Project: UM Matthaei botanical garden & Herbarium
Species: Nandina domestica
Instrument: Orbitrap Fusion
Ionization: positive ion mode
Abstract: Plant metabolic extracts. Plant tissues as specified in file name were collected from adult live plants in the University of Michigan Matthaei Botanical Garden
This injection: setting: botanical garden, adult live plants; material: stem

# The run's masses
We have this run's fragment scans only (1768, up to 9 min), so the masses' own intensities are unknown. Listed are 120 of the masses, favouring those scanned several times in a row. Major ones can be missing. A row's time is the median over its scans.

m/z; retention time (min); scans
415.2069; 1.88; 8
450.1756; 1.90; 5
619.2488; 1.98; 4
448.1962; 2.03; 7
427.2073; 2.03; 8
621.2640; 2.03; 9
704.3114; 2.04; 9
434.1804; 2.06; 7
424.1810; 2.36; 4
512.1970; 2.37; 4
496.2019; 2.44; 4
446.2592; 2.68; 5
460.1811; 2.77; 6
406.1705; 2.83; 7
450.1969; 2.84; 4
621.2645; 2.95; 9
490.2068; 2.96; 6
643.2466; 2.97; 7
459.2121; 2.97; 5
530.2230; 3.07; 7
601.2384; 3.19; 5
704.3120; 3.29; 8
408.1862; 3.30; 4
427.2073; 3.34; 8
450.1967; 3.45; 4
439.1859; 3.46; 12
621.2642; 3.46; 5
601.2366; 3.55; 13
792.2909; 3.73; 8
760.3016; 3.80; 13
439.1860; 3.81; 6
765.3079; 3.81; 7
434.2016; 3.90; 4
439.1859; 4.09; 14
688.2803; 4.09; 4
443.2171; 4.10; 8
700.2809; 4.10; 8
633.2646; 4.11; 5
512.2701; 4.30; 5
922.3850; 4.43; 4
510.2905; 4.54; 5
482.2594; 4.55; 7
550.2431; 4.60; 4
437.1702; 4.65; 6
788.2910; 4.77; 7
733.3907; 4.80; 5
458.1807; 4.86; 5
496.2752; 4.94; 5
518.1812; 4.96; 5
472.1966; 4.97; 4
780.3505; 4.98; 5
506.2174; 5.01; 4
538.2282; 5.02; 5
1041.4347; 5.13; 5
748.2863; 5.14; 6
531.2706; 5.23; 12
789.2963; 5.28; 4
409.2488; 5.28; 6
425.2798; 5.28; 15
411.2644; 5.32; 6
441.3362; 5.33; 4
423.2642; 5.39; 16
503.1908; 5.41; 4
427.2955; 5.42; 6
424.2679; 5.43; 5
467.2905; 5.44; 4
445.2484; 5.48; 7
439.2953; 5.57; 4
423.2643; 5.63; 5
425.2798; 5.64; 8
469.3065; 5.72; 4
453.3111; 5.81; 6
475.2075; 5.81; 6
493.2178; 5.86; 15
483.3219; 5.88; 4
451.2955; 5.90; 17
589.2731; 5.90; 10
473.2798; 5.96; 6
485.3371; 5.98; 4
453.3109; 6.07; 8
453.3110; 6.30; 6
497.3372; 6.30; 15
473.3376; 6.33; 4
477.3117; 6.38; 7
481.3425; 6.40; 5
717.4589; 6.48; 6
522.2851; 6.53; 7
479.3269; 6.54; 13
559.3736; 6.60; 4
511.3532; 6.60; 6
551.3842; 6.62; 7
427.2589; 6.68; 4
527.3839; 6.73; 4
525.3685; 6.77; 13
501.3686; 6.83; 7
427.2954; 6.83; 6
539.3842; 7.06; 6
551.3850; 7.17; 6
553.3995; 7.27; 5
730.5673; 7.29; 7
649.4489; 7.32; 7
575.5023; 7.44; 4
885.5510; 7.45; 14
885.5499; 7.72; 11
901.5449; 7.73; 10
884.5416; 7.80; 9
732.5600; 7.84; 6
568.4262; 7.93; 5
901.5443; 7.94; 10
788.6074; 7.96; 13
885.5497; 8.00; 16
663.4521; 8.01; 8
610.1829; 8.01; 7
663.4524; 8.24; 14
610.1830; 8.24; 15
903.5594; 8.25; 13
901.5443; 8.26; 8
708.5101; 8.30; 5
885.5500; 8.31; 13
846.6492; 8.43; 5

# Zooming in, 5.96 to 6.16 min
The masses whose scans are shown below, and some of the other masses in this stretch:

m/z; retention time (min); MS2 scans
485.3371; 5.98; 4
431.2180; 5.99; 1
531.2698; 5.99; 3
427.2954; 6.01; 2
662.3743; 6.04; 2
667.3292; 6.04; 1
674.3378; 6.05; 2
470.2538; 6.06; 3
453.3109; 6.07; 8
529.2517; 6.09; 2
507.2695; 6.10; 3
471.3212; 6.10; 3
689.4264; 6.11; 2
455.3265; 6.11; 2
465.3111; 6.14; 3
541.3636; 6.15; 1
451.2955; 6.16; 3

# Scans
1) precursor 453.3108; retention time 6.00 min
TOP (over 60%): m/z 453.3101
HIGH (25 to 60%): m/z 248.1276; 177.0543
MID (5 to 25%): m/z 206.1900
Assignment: Ion formula probably C28H41N2O3+. This ion alone may not settle the call. Confidence 0.86.
Fragment ions: 206.1900 C14H24N+ | 248.1276 C14H18NO3+ | 453.3101 C28H41N2O3+ precursor

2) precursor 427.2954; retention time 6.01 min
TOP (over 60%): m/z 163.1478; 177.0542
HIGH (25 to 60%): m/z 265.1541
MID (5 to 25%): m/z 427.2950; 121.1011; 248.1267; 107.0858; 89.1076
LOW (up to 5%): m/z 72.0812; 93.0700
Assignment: Tentatively COc1cc(C=CC(=O)NCCCCNC23CC4CC(C)(CC(C)(C4)C2)C3)ccc1O or a related isomer (C26H38N2O3, [M+H]+). Confidence 0.52.
Ranked candidates for C26H38N2O3 [M+H]+: COc1cc(C=CC(=O)NCCCCNC23CC4CC(C)(CC(C)(C4)C2)C3)ccc1O: 0.37 | none of these: 0.63
Fragment ions: 89.1076 C4H13N2+ | 107.0858 C8H11+ | 121.1011 C9H13+ | 163.1478 C12H19+ | 265.1541 C14H21N2O3+ | 427.2950 C26H39N2O3+ precursor

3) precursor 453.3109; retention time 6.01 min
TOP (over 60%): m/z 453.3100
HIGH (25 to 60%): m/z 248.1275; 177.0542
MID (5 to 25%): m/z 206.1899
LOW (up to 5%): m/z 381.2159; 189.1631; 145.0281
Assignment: Ion formula probably C28H41N2O3+. This ion alone may not settle the call. Confidence 0.86.
Fragment ions: 145.0281 C9H5O2+ | 189.1631 C14H21+ | 206.1899 C14H24N+ | 248.1275 C14H18NO3+ | 381.2159 C23H29N2O3+ | 453.3100 C28H41N2O3+ precursor

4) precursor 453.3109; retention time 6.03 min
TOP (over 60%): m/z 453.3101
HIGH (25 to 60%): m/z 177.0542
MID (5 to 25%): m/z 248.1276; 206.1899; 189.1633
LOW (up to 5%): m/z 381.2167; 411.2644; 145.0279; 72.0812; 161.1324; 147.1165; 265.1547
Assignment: Ion formula probably C28H41N2O3+. This ion alone may not settle the call. Confidence 0.89.
Fragment ions: 145.0279 C9H5O2+ | 189.1633 C14H21+ | 206.1899 C14H24N+ | 248.1276 C14H18NO3+ | 381.2167 C23H29N2O3+ | 411.2644 C25H35N2O3+ | 453.3101 C28H41N2O3+ precursor

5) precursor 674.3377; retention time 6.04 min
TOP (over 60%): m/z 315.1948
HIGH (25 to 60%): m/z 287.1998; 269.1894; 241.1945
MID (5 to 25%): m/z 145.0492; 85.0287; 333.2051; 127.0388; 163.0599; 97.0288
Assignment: Likely formula C32H48O14 ([M+NH4]+, ion C32H52NO14+). Confidence 0.99. Likely class: Prenol lipids.
Fragment ions: 85.0287 C4H5O2+ | 97.0288 C5H5O2+ | 127.0388 C6H7O3+ | 145.0492 C6H9O4+ | 163.0599 C6H11O5+ | 241.1945 C18H25+ | 269.1894 C19H25O+ | 287.1998 C19H27O2+ | 315.1948 C20H27O3+ | 333.2051 C20H29O4+

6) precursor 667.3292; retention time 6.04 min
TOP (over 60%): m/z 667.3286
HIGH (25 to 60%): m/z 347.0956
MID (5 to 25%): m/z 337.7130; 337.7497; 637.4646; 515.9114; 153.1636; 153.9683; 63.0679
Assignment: Ion formula probably C32H52NaO13+.

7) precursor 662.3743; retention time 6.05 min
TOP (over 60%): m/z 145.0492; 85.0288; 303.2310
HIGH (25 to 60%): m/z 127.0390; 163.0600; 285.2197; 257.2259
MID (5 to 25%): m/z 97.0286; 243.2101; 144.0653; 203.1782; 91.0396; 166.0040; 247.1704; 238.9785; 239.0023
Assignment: Likely formula C32H52O13 ([M+NH4]+, ion C32H56NO13+). Confidence 0.97.
Fragment ions: 85.0288 C4H5O2+ | 91.0396 C3H7O3+ | 97.0286 C5H5O2+ | 127.0390 C6H7O3+ | 145.0492 C6H9O4+ | 163.0600 C6H11O5+ | 239.0023 C6H7O10+ | 243.2101 C18H27+ | 257.2259 C19H29+ | 303.2310 C20H31O2+

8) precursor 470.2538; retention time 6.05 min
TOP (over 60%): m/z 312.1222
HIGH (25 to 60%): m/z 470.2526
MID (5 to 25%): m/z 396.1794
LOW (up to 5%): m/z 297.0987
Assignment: Ion formula probably C27H36NO6+. Confidence 0.58.
Fragment ions: 312.1222 C18H18NO4+ | 396.1794 C23H26NO5+ | 470.2526 C27H36NO6+ precursor

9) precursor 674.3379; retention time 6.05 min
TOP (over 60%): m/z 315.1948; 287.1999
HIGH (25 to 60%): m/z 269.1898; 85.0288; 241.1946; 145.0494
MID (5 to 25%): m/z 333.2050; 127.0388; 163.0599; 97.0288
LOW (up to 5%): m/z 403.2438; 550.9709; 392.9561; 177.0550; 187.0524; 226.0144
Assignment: Likely formula C32H48O14 ([M+NH4]+, ion C32H52NO14+). Confidence 0.99. Likely class: Prenol lipids.
Fragment ions: 85.0288 C4H5O2+ | 97.0288 C5H5O2+ | 127.0388 C6H7O3+ | 145.0494 C6H9O4+ | 163.0599 C6H11O5+ | 241.1946 C18H25+ | 269.1898 C19H25O+ | 287.1999 C19H27O2+ | 315.1948 C20H27O3+ | 333.2050 C20H29O4+

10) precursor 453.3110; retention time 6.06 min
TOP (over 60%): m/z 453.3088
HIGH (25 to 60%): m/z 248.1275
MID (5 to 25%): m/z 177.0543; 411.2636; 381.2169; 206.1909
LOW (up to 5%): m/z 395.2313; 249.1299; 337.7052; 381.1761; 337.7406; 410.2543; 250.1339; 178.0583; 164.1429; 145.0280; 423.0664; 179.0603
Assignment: Ion formula C28H41N2O3+; adduct and structure open. This ion alone may not settle the call. Confidence 0.92.
Fragment ions: 164.1429 C11H18N+ | 206.1909 C14H24N+ | 248.1275 C14H18NO3+ | 381.2169 C23H29N2O3+ | 395.2313 C24H31N2O3+ | 411.2636 C25H35N2O3+ | 453.3088 C28H41N2O3+ precursor

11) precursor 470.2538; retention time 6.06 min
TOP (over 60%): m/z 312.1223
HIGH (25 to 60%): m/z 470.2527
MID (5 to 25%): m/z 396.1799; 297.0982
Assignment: Ion formula probably C27H36NO6+. Confidence 0.58.
Fragment ions: 312.1223 C18H18NO4+ | 396.1799 C23H26NO5+ | 470.2527 C27H36NO6+ precursor

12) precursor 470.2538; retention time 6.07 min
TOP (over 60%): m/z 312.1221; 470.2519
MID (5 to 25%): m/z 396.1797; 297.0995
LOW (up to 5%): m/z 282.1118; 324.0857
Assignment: Ion formula probably C27H36NO6+. Confidence 0.58.
Fragment ions: 312.1221 C18H18NO4+ | 396.1797 C23H26NO5+ | 470.2519 C27H36NO6+ precursor

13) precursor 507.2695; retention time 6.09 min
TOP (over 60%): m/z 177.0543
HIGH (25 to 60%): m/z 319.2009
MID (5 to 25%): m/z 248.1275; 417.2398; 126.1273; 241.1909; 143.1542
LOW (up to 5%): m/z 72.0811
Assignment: A weak lead: LPG 18:3, C24H43O9P, [M+H]+. This scan alone may not settle the call. Confidence 0.66.
Fragment ions: 417.2398 C21H38O6P+

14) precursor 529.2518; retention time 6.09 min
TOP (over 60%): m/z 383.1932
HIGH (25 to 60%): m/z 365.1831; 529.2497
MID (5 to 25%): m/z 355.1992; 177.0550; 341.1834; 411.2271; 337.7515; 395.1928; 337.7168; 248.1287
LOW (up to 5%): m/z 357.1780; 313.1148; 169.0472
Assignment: Appears at about the same time as scan 13, and the two masses fit one molecule, C24H43O9P, as [M+H]+ there and [M+Na]+ here. That would make the ion C24H43NaO9P+.

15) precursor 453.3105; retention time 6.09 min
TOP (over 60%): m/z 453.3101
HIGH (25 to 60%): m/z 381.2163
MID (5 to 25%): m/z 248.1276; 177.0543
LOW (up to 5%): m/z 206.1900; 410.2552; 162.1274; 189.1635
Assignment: Ion formula C28H41N2O3+; adduct and structure open. This ion alone may not settle the call. Confidence 0.92.
Fragment ions: 206.1900 C14H24N+ | 248.1276 C14H18NO3+ | 381.2163 C23H29N2O3+ | 410.2552 C25H34N2O3+• | 453.3101 C28H41N2O3+ precursor

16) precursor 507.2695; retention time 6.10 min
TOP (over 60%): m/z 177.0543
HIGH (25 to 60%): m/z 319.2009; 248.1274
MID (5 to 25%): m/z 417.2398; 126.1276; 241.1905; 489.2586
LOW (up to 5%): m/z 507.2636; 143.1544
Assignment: A weak lead: LPG 18:3, C24H43O9P, [M+H]+. This scan alone may not settle the call. Confidence 0.54.
Fragment ions: 417.2398 C21H38O6P+

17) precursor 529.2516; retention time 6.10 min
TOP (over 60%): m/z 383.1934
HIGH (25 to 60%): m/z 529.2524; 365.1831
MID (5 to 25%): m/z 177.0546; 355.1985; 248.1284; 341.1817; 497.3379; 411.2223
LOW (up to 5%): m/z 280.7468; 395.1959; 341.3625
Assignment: Comes out with scan 13, and the two masses fit one molecule, C24H43O9P, as [M+H]+ there and [M+Na]+ here. That would make the ion C24H43NaO9P+.

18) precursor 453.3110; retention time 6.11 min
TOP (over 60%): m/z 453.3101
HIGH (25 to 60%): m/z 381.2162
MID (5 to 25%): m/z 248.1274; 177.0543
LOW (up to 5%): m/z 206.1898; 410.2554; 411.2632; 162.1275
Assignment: Ion formula C28H41N2O3+; adduct and structure open. This ion alone may not settle the call. Confidence 0.93.
Fragment ions: 206.1898 C14H24N+ | 248.1274 C14H18NO3+ | 381.2162 C23H29N2O3+ | 410.2554 C25H34N2O3+• | 453.3101 C28H41N2O3+ precursor

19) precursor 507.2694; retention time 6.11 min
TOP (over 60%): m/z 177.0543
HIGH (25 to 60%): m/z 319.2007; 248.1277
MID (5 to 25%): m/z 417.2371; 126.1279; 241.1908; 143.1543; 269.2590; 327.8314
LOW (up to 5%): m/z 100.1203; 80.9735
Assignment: Formula candidates: C26H39N2O8+, score 0.69. Assuming C26H39N2O8+: fragments: 417.2371 C23H33N2O5+, 319.2007 C18H27N2O3+, 269.2590 C16H33N2O+, 248.1277 C14H18NO3+, 241.1908 C13H25N2O2+, 143.1543 C8H19N2+, 126.1279 C8H16N+. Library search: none.

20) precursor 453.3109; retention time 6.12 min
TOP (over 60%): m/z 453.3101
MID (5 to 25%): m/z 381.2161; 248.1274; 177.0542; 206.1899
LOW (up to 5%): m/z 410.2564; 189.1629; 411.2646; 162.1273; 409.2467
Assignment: Ion formula C28H41N2O3+; adduct and structure open. This ion alone may not settle the call. Confidence 0.92.
Fragment ions: 189.1629 C14H21+ | 206.1899 C14H24N+ | 248.1274 C14H18NO3+ | 381.2161 C23H29N2O3+ | 410.2564 C25H34N2O3+• | 411.2646 C25H35N2O3+ | 453.3101 C28H41N2O3+ precursor

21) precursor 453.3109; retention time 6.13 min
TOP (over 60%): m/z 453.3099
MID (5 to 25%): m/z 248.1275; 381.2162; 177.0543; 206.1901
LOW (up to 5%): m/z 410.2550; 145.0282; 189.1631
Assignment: Ion formula probably C28H41N2O3+. This ion alone may not settle the call. Confidence 0.89.
Fragment ions: 206.1901 C14H24N+ | 248.1275 C14H18NO3+ | 381.2162 C23H29N2O3+ | 453.3099 C28H41N2O3+ precursor

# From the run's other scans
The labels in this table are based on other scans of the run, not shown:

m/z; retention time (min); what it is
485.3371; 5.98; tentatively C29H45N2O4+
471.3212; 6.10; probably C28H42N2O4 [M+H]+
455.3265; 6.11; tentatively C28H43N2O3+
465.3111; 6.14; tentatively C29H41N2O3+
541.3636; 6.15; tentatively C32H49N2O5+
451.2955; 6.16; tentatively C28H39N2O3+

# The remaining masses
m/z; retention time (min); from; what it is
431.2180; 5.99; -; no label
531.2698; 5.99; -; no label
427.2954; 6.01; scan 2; tentatively COc1cc(C=CC(=O)NCCCCNC23CC4CC(C)(CC(C)(C4)C2)C3)ccc1O or an isomer, C26H38N2O3 [M+H]+
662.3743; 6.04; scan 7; probably C32H52O13 [M+NH4]+
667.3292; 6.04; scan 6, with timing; probably [M+Na]+ of the molecule that gives 662.3743 (C32H52O13)
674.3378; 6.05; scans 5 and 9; probably C32H48O14 [M+NH4]+
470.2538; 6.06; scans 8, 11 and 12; tentatively C27H36NO6+
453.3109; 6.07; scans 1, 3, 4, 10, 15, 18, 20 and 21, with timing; probably [M+H-H2O]+ of the molecule that gives 471.3212 (C28H42N2O4)
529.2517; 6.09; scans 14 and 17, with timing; probably [M+Na]+ of the molecule that gives 507.2695 (tentatively LPG 18:3)
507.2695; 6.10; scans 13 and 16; tentatively LPG 18:3, C24H43O9P [M+H]+
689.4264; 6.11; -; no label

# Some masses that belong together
- At 6.04 min, 2 masses probably come from one molecule, C32H52O13: 662.3743 [M+NH4]+ and 667.3292 [M+Na]+.
- At 6.10 min, 2 masses probably come from one molecule, tentatively LPG 18:3 (C24H43O9P): 507.2695 [M+H]+ and 529.2517 [M+Na]+.
- At 6.10 min, 2 masses probably come from one molecule, C28H42N2O4: 471.3212 [M+H]+ and 453.3109 [M+H-H2O]+.